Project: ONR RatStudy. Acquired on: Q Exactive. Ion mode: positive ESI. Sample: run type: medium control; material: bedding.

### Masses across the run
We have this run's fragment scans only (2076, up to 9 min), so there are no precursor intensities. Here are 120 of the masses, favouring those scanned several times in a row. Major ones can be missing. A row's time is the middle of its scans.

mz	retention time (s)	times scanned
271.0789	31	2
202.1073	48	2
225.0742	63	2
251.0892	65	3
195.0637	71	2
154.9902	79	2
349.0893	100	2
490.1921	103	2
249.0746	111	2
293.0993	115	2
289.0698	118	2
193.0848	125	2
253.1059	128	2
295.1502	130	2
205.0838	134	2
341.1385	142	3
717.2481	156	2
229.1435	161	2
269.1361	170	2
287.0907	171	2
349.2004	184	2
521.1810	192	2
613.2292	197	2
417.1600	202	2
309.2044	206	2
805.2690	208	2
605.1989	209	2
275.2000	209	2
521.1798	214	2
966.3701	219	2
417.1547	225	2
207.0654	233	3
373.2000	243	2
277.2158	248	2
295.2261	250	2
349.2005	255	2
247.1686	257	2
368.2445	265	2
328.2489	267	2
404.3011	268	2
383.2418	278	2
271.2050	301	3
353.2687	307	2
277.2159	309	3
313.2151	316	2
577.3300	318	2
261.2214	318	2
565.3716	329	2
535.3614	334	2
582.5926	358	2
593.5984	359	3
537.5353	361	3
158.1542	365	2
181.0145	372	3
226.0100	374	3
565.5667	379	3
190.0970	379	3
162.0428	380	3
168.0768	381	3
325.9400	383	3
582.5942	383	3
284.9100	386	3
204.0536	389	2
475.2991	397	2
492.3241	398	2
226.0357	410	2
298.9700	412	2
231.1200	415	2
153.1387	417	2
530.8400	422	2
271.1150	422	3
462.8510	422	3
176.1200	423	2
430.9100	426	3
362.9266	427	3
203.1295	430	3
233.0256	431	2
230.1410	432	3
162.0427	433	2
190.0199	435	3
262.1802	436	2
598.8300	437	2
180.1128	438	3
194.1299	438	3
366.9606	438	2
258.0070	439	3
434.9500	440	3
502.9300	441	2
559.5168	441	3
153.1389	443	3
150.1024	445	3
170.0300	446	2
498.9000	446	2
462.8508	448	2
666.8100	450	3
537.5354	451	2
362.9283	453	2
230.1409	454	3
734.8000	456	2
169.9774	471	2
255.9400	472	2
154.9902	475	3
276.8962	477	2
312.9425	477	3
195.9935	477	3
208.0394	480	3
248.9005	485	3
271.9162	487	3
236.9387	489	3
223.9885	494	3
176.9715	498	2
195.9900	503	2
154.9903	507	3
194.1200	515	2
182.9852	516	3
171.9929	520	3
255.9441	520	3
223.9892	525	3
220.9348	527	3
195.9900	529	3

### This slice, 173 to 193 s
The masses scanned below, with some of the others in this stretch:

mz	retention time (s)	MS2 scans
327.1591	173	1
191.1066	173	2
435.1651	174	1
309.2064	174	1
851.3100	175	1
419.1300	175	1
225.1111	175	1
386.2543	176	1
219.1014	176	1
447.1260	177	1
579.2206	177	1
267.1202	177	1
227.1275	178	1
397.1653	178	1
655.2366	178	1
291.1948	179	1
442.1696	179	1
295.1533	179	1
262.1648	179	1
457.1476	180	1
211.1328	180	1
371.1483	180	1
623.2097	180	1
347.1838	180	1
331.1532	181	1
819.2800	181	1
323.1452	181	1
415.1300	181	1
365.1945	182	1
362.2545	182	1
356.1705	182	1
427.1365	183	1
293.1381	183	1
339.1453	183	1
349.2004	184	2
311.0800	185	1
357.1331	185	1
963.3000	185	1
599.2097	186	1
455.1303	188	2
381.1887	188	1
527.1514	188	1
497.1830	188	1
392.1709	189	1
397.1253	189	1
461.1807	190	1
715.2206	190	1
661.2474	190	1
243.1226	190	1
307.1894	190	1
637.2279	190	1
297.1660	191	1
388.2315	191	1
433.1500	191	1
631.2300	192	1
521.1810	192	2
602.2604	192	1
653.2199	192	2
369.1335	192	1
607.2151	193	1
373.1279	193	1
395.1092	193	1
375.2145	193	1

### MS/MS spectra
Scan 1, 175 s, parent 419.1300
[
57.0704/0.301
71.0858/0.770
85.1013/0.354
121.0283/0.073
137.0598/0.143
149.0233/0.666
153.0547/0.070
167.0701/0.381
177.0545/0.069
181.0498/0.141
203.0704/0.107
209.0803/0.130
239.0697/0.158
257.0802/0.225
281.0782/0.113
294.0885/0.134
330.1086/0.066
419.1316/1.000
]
Likely calcium adduct ion: CaC16H29NO7S+. Confidence 0.59.

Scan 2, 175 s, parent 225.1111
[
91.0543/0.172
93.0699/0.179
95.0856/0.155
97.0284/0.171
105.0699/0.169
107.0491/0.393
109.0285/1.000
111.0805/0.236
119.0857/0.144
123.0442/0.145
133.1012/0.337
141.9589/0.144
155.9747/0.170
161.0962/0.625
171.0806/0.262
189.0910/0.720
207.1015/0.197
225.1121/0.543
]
Likely formula C12H16O4 ([M+H]+, ion C12H17O4+). Confidence 0.86.
Chance of each structure for C12H16O4 [M+H]+:
- 7-(2,5-dioxocyclopent-3-en-1-yl)heptanoic acid, O=C(O)CCCCCCC1C(=O)C=CC1=O: 0.37
- not listed: 0.63
Assigned peaks:
- 91.0543 C7H7+
- 93.0699 C7H9+
- 95.0856 C7H11+
- 97.0284 C5H5O2+
- 105.0699 C8H9+
- 107.0491 C7H7O+
- 109.0285 C6H5O2+
- 111.0805 C7H11O+
- 119.0857 C9H11+
- 123.0442 C7H7O2+
- 133.1012 C10H13+ loss of C2H4O4
- 161.0962 C11H13O+ loss of CH2O2 + H2O
- 171.0806 C12H11O+ loss of 3 H2O
- 189.0910 C12H13O2+ loss of 2 H2O
- 207.1015 C12H15O3+ loss of H2O
- 225.1121 C12H17O4+ precursor

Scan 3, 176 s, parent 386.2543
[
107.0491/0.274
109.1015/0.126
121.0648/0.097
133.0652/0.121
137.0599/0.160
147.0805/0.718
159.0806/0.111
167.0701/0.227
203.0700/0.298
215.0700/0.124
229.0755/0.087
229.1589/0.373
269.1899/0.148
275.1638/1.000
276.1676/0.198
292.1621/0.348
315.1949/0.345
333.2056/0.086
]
Likely formula C20H32O6 ([M+NH4]+, ion C20H36NO6+). Confidence 0.77.
Assigned peaks:
- 107.0491 C7H7O+
- 109.1015 C8H13+
- 121.0648 C8H9O+
- 133.0652 C9H9O+
- 137.0599 C8H9O2+
- 147.0805 C10H11O+
- 159.0806 C11H11O+
- 167.0701 C9H11O3+
- 203.0700 C12H11O3+
- 269.1899 C19H25O+
- 275.1638 C17H23O3+
- 315.1949 C20H27O3+
- 333.2056 C20H29O4+ loss of 2 H2O + NH3

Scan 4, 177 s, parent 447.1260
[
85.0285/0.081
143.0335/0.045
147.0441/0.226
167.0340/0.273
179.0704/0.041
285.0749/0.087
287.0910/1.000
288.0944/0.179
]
Likely formula C22H22O10 ([M+H]+, ion C22H23O10+). Confidence 0.98. Likely class: Flavonoids.
Assigned peaks:
- 85.0285 C4H5O2+
- 143.0335 C6H7O4+
- 147.0441 C9H7O2+
- 167.0340 C8H7O4+
- 179.0704 C10H11O3+
- 285.0749 C16H13O5+
- 287.0910 C16H15O5+

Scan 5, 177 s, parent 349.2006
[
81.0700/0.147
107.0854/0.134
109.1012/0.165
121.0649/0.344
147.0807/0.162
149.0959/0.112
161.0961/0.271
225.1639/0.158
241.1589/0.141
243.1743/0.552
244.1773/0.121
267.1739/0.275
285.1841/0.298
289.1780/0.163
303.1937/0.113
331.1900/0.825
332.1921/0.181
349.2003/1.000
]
Composition C20H29O5+; not identified further. Confidence 1.00.
Assigned peaks:
- 81.0700 C6H9+
- 107.0854 C8H11+
- 109.1012 C8H13+
- 121.0649 C8H9O+
- 147.0807 C10H11O+
- 149.0959 C10H13O+
- 161.0961 C11H13O+
- 225.1639 C17H21+
- 241.1589 C17H21O+
- 243.1743 C17H23O+
- 267.1739 C19H23O+
- 285.1841 C19H25O2+ loss of CH2O2 + H2O
- 289.1780 C18H25O3+ loss of C2H4O2
- 303.1937 C19H27O3+ loss of CH2O2
- 331.1900 C20H27O4+ loss of H2O
- 349.2003 C20H29O5+ precursor

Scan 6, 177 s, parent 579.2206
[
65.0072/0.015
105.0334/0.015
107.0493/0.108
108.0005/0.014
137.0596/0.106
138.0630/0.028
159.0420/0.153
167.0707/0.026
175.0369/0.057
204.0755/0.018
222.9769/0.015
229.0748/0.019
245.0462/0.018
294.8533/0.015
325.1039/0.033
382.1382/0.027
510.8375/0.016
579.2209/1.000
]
Likely formula C30H36O10 ([M+Na]+, ion C30H36NaO10+). Confidence 0.94.
Assigned peaks:
- 105.0334 C7H5O+
- 107.0493 C7H7O+
- 137.0596 C8H9O2+
- 159.0420 C8H8NaO2+
- 167.0707 C9H11O3+
- 175.0369 C8H8NaO3+
- 204.0755 C10H13NaO3+•
- 245.0462 C13H9O5+
- 325.1039 C17H18NaO5+
- 382.1382 C20H23NaO6+•
- 579.2209 C30H36NaO10+ precursor

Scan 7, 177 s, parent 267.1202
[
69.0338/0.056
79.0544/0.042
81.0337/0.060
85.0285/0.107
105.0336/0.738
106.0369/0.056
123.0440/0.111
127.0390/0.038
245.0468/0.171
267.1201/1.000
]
Likely formula C12H20O5 ([M+Na]+, ion C12H20NaO5+). This ion alone may not settle the call. Confidence 0.90.
Assigned peaks:
- 69.0338 C4H5O+
- 79.0544 C6H7+
- 81.0337 C5H5O+
- 85.0285 C4H5O2+
- 105.0336 C7H5O+
- 123.0440 C7H7O2+
- 127.0390 C6H7O3+
- 267.1201 C12H20NaO5+ precursor

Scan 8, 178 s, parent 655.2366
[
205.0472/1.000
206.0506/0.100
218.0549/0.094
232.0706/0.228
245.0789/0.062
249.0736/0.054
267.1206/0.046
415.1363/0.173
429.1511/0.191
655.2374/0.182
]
Likely formula C32H40O13 ([M+Na]+, ion C32H40NaO13+). Confidence 0.98.
Chance of each structure for C32H40O13 [M+Na]+:
- COc1cc(C(O)C(CO)Oc2c(OC)cc(C(O)C(CO)Oc3c(OC)cc(C=CCO)cc3OC)cc2OC)ccc1O (in silico): 0.08
- COc1cc(C(O)C(CO)Oc2c(OC)cc(C=CCO)cc2OC)ccc1OC(CO)C(O)c1cc(OC)c(O)c(OC)c1 (in silico): 0.03
- not listed: 0.89
Assigned peaks:
- 205.0472 C9H10NaO4+
- 232.0706 C11H13NaO4+•
- 245.0789 C12H14NaO4+
- 249.0736 C11H14NaO5+
- 267.1206 C12H20NaO5+
- 429.1511 C21H26NaO8+
- 655.2374 C32H40NaO13+ precursor

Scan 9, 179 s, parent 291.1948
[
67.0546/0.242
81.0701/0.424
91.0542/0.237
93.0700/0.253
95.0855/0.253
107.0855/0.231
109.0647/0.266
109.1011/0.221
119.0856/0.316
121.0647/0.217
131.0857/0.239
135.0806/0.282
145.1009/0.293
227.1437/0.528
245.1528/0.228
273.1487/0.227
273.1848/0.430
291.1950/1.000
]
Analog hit: FA 18:3;O2 | [M+H-H2O]+ | delta -2.0157 | -H2. Ion formula C18H27O3+. Treat the relationship as a lead only.
Assigned peaks:
- 67.0546 C5H7+
- 81.0701 C6H9+
- 91.0542 C7H7+
- 93.0700 C7H9+
- 95.0855 C7H11+
- 107.0855 C8H11+
- 109.0647 C7H9O+
- 109.1011 C8H13+
- 119.0856 C9H11+
- 121.0647 C8H9O+
- 131.0857 C10H11+
- 135.0806 C9H11O+
- 145.1009 C11H13+
- 273.1848 C18H25O2+ loss of H2O
- 291.1950 C18H27O3+ precursor

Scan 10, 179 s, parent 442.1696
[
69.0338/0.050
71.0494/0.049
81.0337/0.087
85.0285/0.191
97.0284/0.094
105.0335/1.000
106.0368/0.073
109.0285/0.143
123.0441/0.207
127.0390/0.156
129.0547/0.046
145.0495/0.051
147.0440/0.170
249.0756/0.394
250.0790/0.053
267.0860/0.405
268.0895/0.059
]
Likely formula C20H24O10 ([M+NH4]+, ion C20H28NO10+). Confidence 0.95.
Assigned peaks:
- 69.0338 C4H5O+
- 71.0494 C4H7O+
- 81.0337 C5H5O+
- 85.0285 C4H5O2+
- 97.0284 C5H5O2+
- 105.0335 C7H5O+
- 109.0285 C6H5O2+
- 123.0441 C7H7O2+
- 127.0390 C6H7O3+
- 129.0547 C6H9O3+
- 145.0495 C6H9O4+
- 147.0440 C9H7O2+
- 249.0756 C13H13O5+
- 267.0860 C13H15O6+

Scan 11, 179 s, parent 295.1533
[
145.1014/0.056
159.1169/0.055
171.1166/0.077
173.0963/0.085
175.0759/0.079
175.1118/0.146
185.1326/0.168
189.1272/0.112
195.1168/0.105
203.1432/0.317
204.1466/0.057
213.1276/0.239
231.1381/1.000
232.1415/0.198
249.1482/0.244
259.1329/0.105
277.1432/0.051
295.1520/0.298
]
Composition C16H23O5+; not identified further. This ion alone may not settle the call. Confidence 0.91.
Assigned peaks:
- 145.1014 C11H13+
- 159.1169 C12H15+
- 171.1166 C13H15+
- 173.0963 C12H13O+
- 175.0759 C11H11O2+
- 175.1118 C12H15O+
- 185.1326 C14H17+
- 189.1272 C13H17O+
- 195.1168 C15H15+
- 203.1432 C14H19O+ loss of C2H4O4
- 213.1276 C15H17O+
- 231.1381 C15H19O2+ loss of CH2O2 + H2O
- 249.1482 C15H21O3+ loss of CH2O2
- 259.1329 C16H19O3+ loss of 2 H2O
- 277.1432 C16H21O4+ loss of H2O
- 295.1520 C16H23O5+ precursor

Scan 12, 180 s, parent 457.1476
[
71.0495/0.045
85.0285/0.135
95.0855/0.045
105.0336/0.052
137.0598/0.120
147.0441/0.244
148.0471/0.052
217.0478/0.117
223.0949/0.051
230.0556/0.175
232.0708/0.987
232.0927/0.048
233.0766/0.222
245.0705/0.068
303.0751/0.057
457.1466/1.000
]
Best ion formula, uncertain: C22H26NaO9+. Confidence 0.70.
Assigned peaks:
- 71.0495 C4H7O+
- 85.0285 C4H5O2+
- 95.0855 C7H11+
- 105.0336 C7H5O+
- 137.0598 C8H9O2+
- 147.0441 C9H7O2+
- 217.0478 C10H10NaO4+
- 223.0949 C10H16NaO4+
- 230.0556 C11H11NaO4+•
- 232.0708 C11H13NaO4+•
- 457.1466 C22H26NaO9+ precursor

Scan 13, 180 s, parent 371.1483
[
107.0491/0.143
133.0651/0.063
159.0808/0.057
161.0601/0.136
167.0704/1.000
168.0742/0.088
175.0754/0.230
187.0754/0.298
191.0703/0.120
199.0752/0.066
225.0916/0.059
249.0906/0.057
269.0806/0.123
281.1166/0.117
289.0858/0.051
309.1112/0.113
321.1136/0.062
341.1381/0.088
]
Best ion formula, uncertain: C21H23O6+. Confidence 0.88.
Chance of each structure for C21H24O7 [M+H-H2O]+:
- Simulanol, COc1cc(C2Oc3c(OC)cc(C=CCO)cc3C2CO)cc(OC)c1O: 0.20
- not listed: 0.80
Assigned peaks:
- 107.0491 C7H7O+
- 133.0651 C9H9O+
- 159.0808 C11H11O+
- 161.0601 C10H9O2+
- 167.0704 C9H11O3+
- 175.0754 C11H11O2+
- 187.0754 C12H11O2+
- 191.0703 C11H11O3+
- 199.0752 C13H11O2+
- 225.0916 C15H13O2+
- 249.0906 C17H13O2+
- 269.0806 C16H13O4+
- 281.1166 C18H17O3+ loss of C3H6O3
- 289.0858 C19H13O3+
- 309.1112 C19H17O4+ loss of C2H6O2
- 321.1136 C20H17O4+
- 341.1381 C20H21O5+ loss of CH2O

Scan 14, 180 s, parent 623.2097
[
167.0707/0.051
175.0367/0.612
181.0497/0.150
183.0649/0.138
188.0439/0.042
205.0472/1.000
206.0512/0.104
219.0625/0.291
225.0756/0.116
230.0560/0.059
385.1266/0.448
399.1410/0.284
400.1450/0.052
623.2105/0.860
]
Best ion formula, uncertain: C31H36NaO12+. Confidence 0.51.
Assigned peaks:
- 167.0707 C9H11O3+
- 175.0367 C8H8NaO3+
- 181.0497 C9H9O4+
- 183.0649 C9H11O4+
- 205.0472 C9H10NaO4+
- 219.0625 C10H12NaO4+
- 225.0756 C11H13O5+
- 399.1410 C20H24NaO7+
- 623.2105 C31H36NaO12+ precursor

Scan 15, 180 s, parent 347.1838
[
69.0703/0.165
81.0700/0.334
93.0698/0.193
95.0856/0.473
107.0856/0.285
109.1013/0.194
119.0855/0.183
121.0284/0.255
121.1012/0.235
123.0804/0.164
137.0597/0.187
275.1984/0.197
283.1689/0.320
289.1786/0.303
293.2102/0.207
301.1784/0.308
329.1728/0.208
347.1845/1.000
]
Best ion formula, uncertain: C20H27O5+. Confidence 0.75.
Assigned peaks:
- 69.0703 C5H9+
- 81.0700 C6H9+
- 93.0698 C7H9+
- 95.0856 C7H11+
- 107.0856 C8H11+
- 109.1013 C8H13+
- 119.0855 C9H11+
- 121.0284 C7H5O2+
- 121.1012 C9H13+
- 123.0804 C8H11O+
- 137.0597 C8H9O2+
- 283.1689 C19H23O2+ loss of CH2O2 + H2O
- 289.1786 C18H25O3+ loss of C2H2O2
- 301.1784 C19H25O3+ loss of CH2O2
- 329.1728 C20H25O4+ loss of H2O
- 347.1845 C20H27O5+ precursor

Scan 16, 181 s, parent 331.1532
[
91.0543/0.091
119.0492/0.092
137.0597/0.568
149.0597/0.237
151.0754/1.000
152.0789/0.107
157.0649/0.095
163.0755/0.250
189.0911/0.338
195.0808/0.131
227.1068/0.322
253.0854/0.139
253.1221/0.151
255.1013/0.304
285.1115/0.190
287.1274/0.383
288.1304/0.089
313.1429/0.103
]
Composition C19H23O5+; not identified further. Confidence 1.00.
Assigned peaks:
- 91.0543 C7H7+
- 119.0492 C8H7O+
- 137.0597 C8H9O2+
- 149.0597 C9H9O2+
- 151.0754 C9H11O2+
- 157.0649 C11H9O+
- 163.0755 C10H11O2+
- 189.0911 C12H13O2+
- 195.0808 C14H11O+
- 227.1068 C15H15O2+
- 253.0854 C16H13O3+
- 253.1221 C17H17O2+ loss of C2H6O3
- 255.1013 C16H15O3+ loss of C3H8O2
- 285.1115 C17H17O4+ loss of C2H6O
- 287.1274 C17H19O4+ loss of C2H4O
- 313.1429 C19H21O4+ loss of H2O

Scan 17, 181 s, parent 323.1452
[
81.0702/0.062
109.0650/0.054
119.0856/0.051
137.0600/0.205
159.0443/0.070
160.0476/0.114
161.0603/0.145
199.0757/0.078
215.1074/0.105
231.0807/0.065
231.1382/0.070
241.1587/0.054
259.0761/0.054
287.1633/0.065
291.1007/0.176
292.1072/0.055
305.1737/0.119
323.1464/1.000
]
Best ion formula, uncertain: C15H24NaO6+. This ion alone may not settle the call. Confidence 0.56.
Assigned peaks:
- 81.0702 C6H9+
- 109.0650 C7H9O+
- 119.0856 C9H11+
- 137.0600 C8H9O2+
- 159.0443 C10H7O2+
- 161.0603 C10H9O2+
- 199.0757 C13H11O2+
- 215.1074 C14H15O2+
- 231.1382 C15H19O2+
- 323.1464 C15H24NaO6+ precursor

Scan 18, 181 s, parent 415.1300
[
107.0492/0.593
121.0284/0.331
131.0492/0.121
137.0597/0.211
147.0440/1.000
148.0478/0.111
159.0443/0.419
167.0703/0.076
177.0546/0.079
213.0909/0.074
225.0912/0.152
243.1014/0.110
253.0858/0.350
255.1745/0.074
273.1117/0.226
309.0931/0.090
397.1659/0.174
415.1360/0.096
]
Likely calcium adduct ion: CaC17H28N2O5Cl+. Confidence 0.60.

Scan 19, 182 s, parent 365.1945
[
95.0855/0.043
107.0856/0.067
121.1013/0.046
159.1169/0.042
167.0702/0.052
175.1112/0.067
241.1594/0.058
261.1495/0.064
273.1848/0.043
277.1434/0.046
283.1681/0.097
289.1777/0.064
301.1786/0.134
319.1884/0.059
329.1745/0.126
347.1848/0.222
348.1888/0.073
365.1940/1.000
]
Likely formula C20H28O6 ([M+H]+, ion C20H29O6+). Confidence 0.84.
Assigned peaks:
- 95.0855 C7H11+
- 107.0856 C8H11+
- 121.1013 C9H13+
- 159.1169 C12H15+
- 167.0702 C9H11O3+
- 175.1112 C12H15O+
- 241.1594 C17H21O+
- 261.1495 C16H21O3+
- 273.1848 C18H25O2+ loss of C2H4O4
- 277.1434 C16H21O4+ loss of C4H8O2
- 283.1681 C19H23O2+
- 301.1786 C19H25O3+ loss of CH2O2 + H2O
- 319.1884 C19H27O4+ loss of CH2O2
- 329.1745 C20H25O4+ loss of 2 H2O
- 347.1848 C20H27O5+ loss of H2O
- 365.1940 C20H29O6+ precursor

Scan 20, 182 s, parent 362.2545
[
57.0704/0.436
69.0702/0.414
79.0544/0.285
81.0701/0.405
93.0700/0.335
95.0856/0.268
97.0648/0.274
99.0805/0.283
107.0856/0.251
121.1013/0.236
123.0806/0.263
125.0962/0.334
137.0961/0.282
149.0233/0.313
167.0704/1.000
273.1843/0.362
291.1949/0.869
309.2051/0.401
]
Tentatively delta14-9-PhytoF, CCC(O)C=CC(O)C1CC(O)C(CCCCCCCC(=O)O)O1 or a related isomer (C18H32O6, [M+NH4]+). Confidence 0.50.
Assigned peaks:
- 57.0704 C4H9+
- 69.0702 C5H9+
- 79.0544 C6H7+
- 81.0701 C6H9+
- 93.0700 C7H9+
- 95.0856 C7H11+
- 97.0648 C6H9O+
- 99.0805 C6H11O+
- 107.0856 C8H11+
- 121.1013 C9H13+
- 123.0806 C8H11O+
- 125.0962 C8H13O+
- 137.0961 C9H13O+
- 149.0233 C8H5O3+
- 167.0704 C9H11O3+
- 273.1843 C18H25O2+
- 291.1949 C18H27O3+
- 309.2051 C18H29O4+ loss of 2 H2O + NH3

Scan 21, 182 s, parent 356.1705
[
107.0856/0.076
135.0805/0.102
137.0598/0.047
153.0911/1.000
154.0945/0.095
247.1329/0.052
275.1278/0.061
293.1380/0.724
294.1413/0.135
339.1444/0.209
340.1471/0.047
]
Likely formula C17H22O7 ([M+NH4]+, ion C17H26NO7+). Confidence 0.98.
Assigned peaks:
- 107.0856 C8H11+
- 135.0805 C9H11O+
- 137.0598 C8H9O2+
- 153.0911 C9H13O2+
- 247.1329 C15H19O3+
- 275.1278 C16H19O4+
- 293.1380 C16H21O5+ loss of CH5NO2
- 339.1444 C17H23O7+ loss of NH3

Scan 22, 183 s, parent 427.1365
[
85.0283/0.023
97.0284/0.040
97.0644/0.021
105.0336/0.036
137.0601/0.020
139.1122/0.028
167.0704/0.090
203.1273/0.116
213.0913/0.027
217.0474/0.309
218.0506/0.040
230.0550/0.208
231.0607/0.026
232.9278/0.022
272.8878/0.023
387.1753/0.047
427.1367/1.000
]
Likely formula C21H24O8 ([M+Na]+, ion C21H24NaO8+). Confidence 0.98.
Chance of each structure for C21H24O8 [M+Na]+:
- armaosigenin, COc1cc(C(O)C(CO)Oc2c(OC)cc(C=CC=O)cc2OC)ccc1O: 0.15
- Nitidanin, COc1cc(C2Oc3cc(C=CCO)cc(OC)c3OC2CO)cc(OC)c1O: 0.06
- C=CC(O)c1cc(OC)c2c(c1)OC(c1cc(OC)c(O)c(OC)c1)C(CO)O2: 0.03
- not listed: 0.76
Assigned peaks:
- 85.0283 C4H5O2+
- 97.0284 C5H5O2+
- 97.0644 C6H9O+
- 105.0336 C7H5O+
- 137.0601 C8H9O2+
- 139.1122 C9H15O+
- 167.0704 C9H11O3+
- 203.1273 C10H19O4+
- 213.0913 C14H13O2+
- 217.0474 C10H10NaO4+
- 230.0550 C11H11NaO4+•
- 427.1367 C21H24NaO8+ precursor

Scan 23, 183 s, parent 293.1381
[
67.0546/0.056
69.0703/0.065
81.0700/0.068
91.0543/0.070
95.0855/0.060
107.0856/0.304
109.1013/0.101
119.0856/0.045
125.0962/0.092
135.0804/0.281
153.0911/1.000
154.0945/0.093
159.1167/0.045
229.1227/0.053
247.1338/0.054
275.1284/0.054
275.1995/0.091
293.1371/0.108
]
Best ion formula, uncertain: C16H21O5+. Confidence 0.80.
Assigned peaks:
- 67.0546 C5H7+
- 69.0703 C5H9+
- 81.0700 C6H9+
- 91.0543 C7H7+
- 95.0855 C7H11+
- 107.0856 C8H11+
- 109.1013 C8H13+
- 119.0856 C9H11+
- 125.0962 C8H13O+
- 135.0804 C9H11O+
- 153.0911 C9H13O2+
- 159.1167 C12H15+
- 229.1227 C15H17O2+ loss of CH2O2 + H2O
- 247.1338 C15H19O3+ loss of CH2O2
- 275.1284 C16H19O4+ loss of H2O
- 293.1371 C16H21O5+ precursor

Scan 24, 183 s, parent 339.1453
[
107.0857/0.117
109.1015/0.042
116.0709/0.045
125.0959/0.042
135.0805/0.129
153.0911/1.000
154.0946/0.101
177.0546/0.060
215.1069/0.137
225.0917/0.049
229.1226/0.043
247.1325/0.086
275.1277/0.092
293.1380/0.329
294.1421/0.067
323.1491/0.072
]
Comes out with scan 21, and together they fit one molecule, C17H22O7, as [M+NH4]+ there and [M+H]+ here. That would make the ion C17H23O7+.
Assigned peaks:
- 107.0857 C8H11+
- 109.1015 C8H13+
- 125.0959 C8H13O+
- 135.0805 C9H11O+
- 153.0911 C9H13O2+
- 177.0546 C10H9O3+
- 215.1069 C14H15O2+
- 225.0917 C15H13O2+
- 229.1226 C15H17O2+
- 247.1325 C15H19O3+ loss of C2H4O4
- 275.1277 C16H19O4+ loss of CH2O2 + H2O
- 293.1380 C16H21O5+ loss of CH2O2

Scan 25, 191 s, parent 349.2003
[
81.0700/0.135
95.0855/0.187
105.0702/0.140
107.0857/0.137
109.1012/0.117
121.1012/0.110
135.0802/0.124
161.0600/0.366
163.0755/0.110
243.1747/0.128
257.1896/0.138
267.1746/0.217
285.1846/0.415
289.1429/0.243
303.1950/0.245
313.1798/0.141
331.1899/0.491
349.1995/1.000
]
Composition C20H29O5+; not identified further. Confidence 1.00.
Assigned peaks:
- 81.0700 C6H9+
- 95.0855 C7H11+
- 105.0702 C8H9+
- 107.0857 C8H11+
- 109.1012 C8H13+
- 121.1012 C9H13+
- 135.0802 C9H11O+
- 161.0600 C10H9O2+
- 163.0755 C10H11O2+
- 243.1747 C17H23O+
- 257.1896 C18H25O+ loss of C2H4O4
- 267.1746 C19H23O+
- 285.1846 C19H25O2+ loss of CH2O2 + H2O
- 289.1429 C17H21O4+ loss of C3H8O
- 303.1950 C19H27O3+ loss of CH2O2
- 313.1798 C20H25O3+ loss of 2 H2O
- 331.1899 C20H27O4+ loss of H2O
- 349.1995 C20H29O5+ precursor

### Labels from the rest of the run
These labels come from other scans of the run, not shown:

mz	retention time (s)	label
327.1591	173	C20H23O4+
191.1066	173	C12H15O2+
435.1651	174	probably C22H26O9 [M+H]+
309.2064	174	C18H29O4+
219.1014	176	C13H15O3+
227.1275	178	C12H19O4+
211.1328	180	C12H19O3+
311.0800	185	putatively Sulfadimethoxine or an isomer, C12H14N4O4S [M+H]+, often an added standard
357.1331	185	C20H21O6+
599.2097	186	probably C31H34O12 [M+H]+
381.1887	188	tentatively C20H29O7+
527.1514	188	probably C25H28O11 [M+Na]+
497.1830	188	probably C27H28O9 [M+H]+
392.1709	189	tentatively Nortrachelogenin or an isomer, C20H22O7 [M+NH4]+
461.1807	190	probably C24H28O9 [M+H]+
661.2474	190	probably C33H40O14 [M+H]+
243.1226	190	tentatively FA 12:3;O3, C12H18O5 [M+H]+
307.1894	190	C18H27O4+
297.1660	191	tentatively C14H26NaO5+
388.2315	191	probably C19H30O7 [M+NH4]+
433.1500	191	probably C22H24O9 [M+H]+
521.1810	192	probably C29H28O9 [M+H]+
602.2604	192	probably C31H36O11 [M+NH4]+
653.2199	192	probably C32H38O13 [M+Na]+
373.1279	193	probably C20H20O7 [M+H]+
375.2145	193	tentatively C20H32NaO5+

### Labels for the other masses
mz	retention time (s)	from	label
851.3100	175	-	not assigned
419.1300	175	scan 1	probably a calcium adduct ion
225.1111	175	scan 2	probably C12H16O4 [M+H]+
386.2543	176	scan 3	probably C20H32O6 [M+NH4]+
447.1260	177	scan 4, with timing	probably C22H22O10 [M+H]+, though it may just be [M+Na]+ of the molecule that gives 442.1696 (C20H24O10)
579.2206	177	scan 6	probably C30H36O10 [M+Na]+
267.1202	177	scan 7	probably C12H20O5 [M+Na]+
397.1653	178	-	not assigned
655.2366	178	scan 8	probably C32H40O13 [M+Na]+
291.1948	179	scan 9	C18H27O3+
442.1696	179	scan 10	probably C20H24O10 [M+NH4]+
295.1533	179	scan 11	probably C16H23O5+
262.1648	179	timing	probably [M+NH4]+ of the molecule that gives 267.1202 (C12H20O5)
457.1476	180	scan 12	tentatively C22H26NaO9+
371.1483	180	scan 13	tentatively C21H23O6+
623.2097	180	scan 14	tentatively C31H36NaO12+
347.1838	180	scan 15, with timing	probably [M+H-H2O]+ of the molecule that gives 365.1945 (C20H28O6)
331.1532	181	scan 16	C19H23O5+
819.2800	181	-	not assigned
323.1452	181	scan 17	tentatively C15H24NaO6+
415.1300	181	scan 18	probably a calcium adduct ion
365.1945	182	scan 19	probably C20H28O6 [M+H]+
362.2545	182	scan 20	tentatively delta14-9-PhytoF or an isomer, C18H32O6 [M+NH4]+
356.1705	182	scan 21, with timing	probably [M+NH4]+ of the molecule that gives 339.1453 (C17H22O7)
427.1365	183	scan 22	probably C21H24O8 [M+Na]+
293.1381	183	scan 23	tentatively C16H21O5+
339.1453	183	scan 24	probably C17H22O7 [M+H]+
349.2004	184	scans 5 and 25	C20H29O5+
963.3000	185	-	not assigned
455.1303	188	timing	probably [M+Na]+ of the molecule that gives 433.1500 (C22H24O9)
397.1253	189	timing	probably [M+Na]+ of the molecule that gives 392.1709 (tentatively Nortrachelogenin or an isomer)
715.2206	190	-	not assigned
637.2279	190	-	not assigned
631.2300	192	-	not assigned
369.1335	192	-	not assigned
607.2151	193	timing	probably [M+Na]+ of the molecule that gives 602.2604 (C31H36O11)
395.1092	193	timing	probably [M+Na]+ of the molecule that gives 373.1279 (C20H20O7)

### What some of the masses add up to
- At 177 s, 2 masses probably come from one molecule, C12H20O5: 267.1202 [M+Na]+ and 262.1648 [M+NH4]+.
- At 182 s, 2 masses probably come from one molecule, C20H28O6: 365.1945 [M+H]+ and 347.1838 [M+H-H2O]+.
- At 183 s, 2 masses probably come from one molecule, C17H22O7: 339.1453 [M+H]+ and 356.1705 [M+NH4]+.
- At 189 s, 2 masses probably come from one molecule, tentatively Nortrachelogenin or an isomer (C20H22O7): 392.1709 [M+NH4]+ and 397.1253 [M+Na]+.
- At 191 s, 2 masses probably come from one molecule, C22H24O9: 433.1500 [M+H]+ and 455.1303 [M+Na]+.
- At 192 s, 2 masses probably come from one molecule, C31H36O11: 602.2604 [M+NH4]+ and 607.2151 [M+Na]+.
- At 193 s, 2 masses probably come from one molecule, C20H20O7: 373.1279 [M+H]+ and 395.1092 [M+Na]+.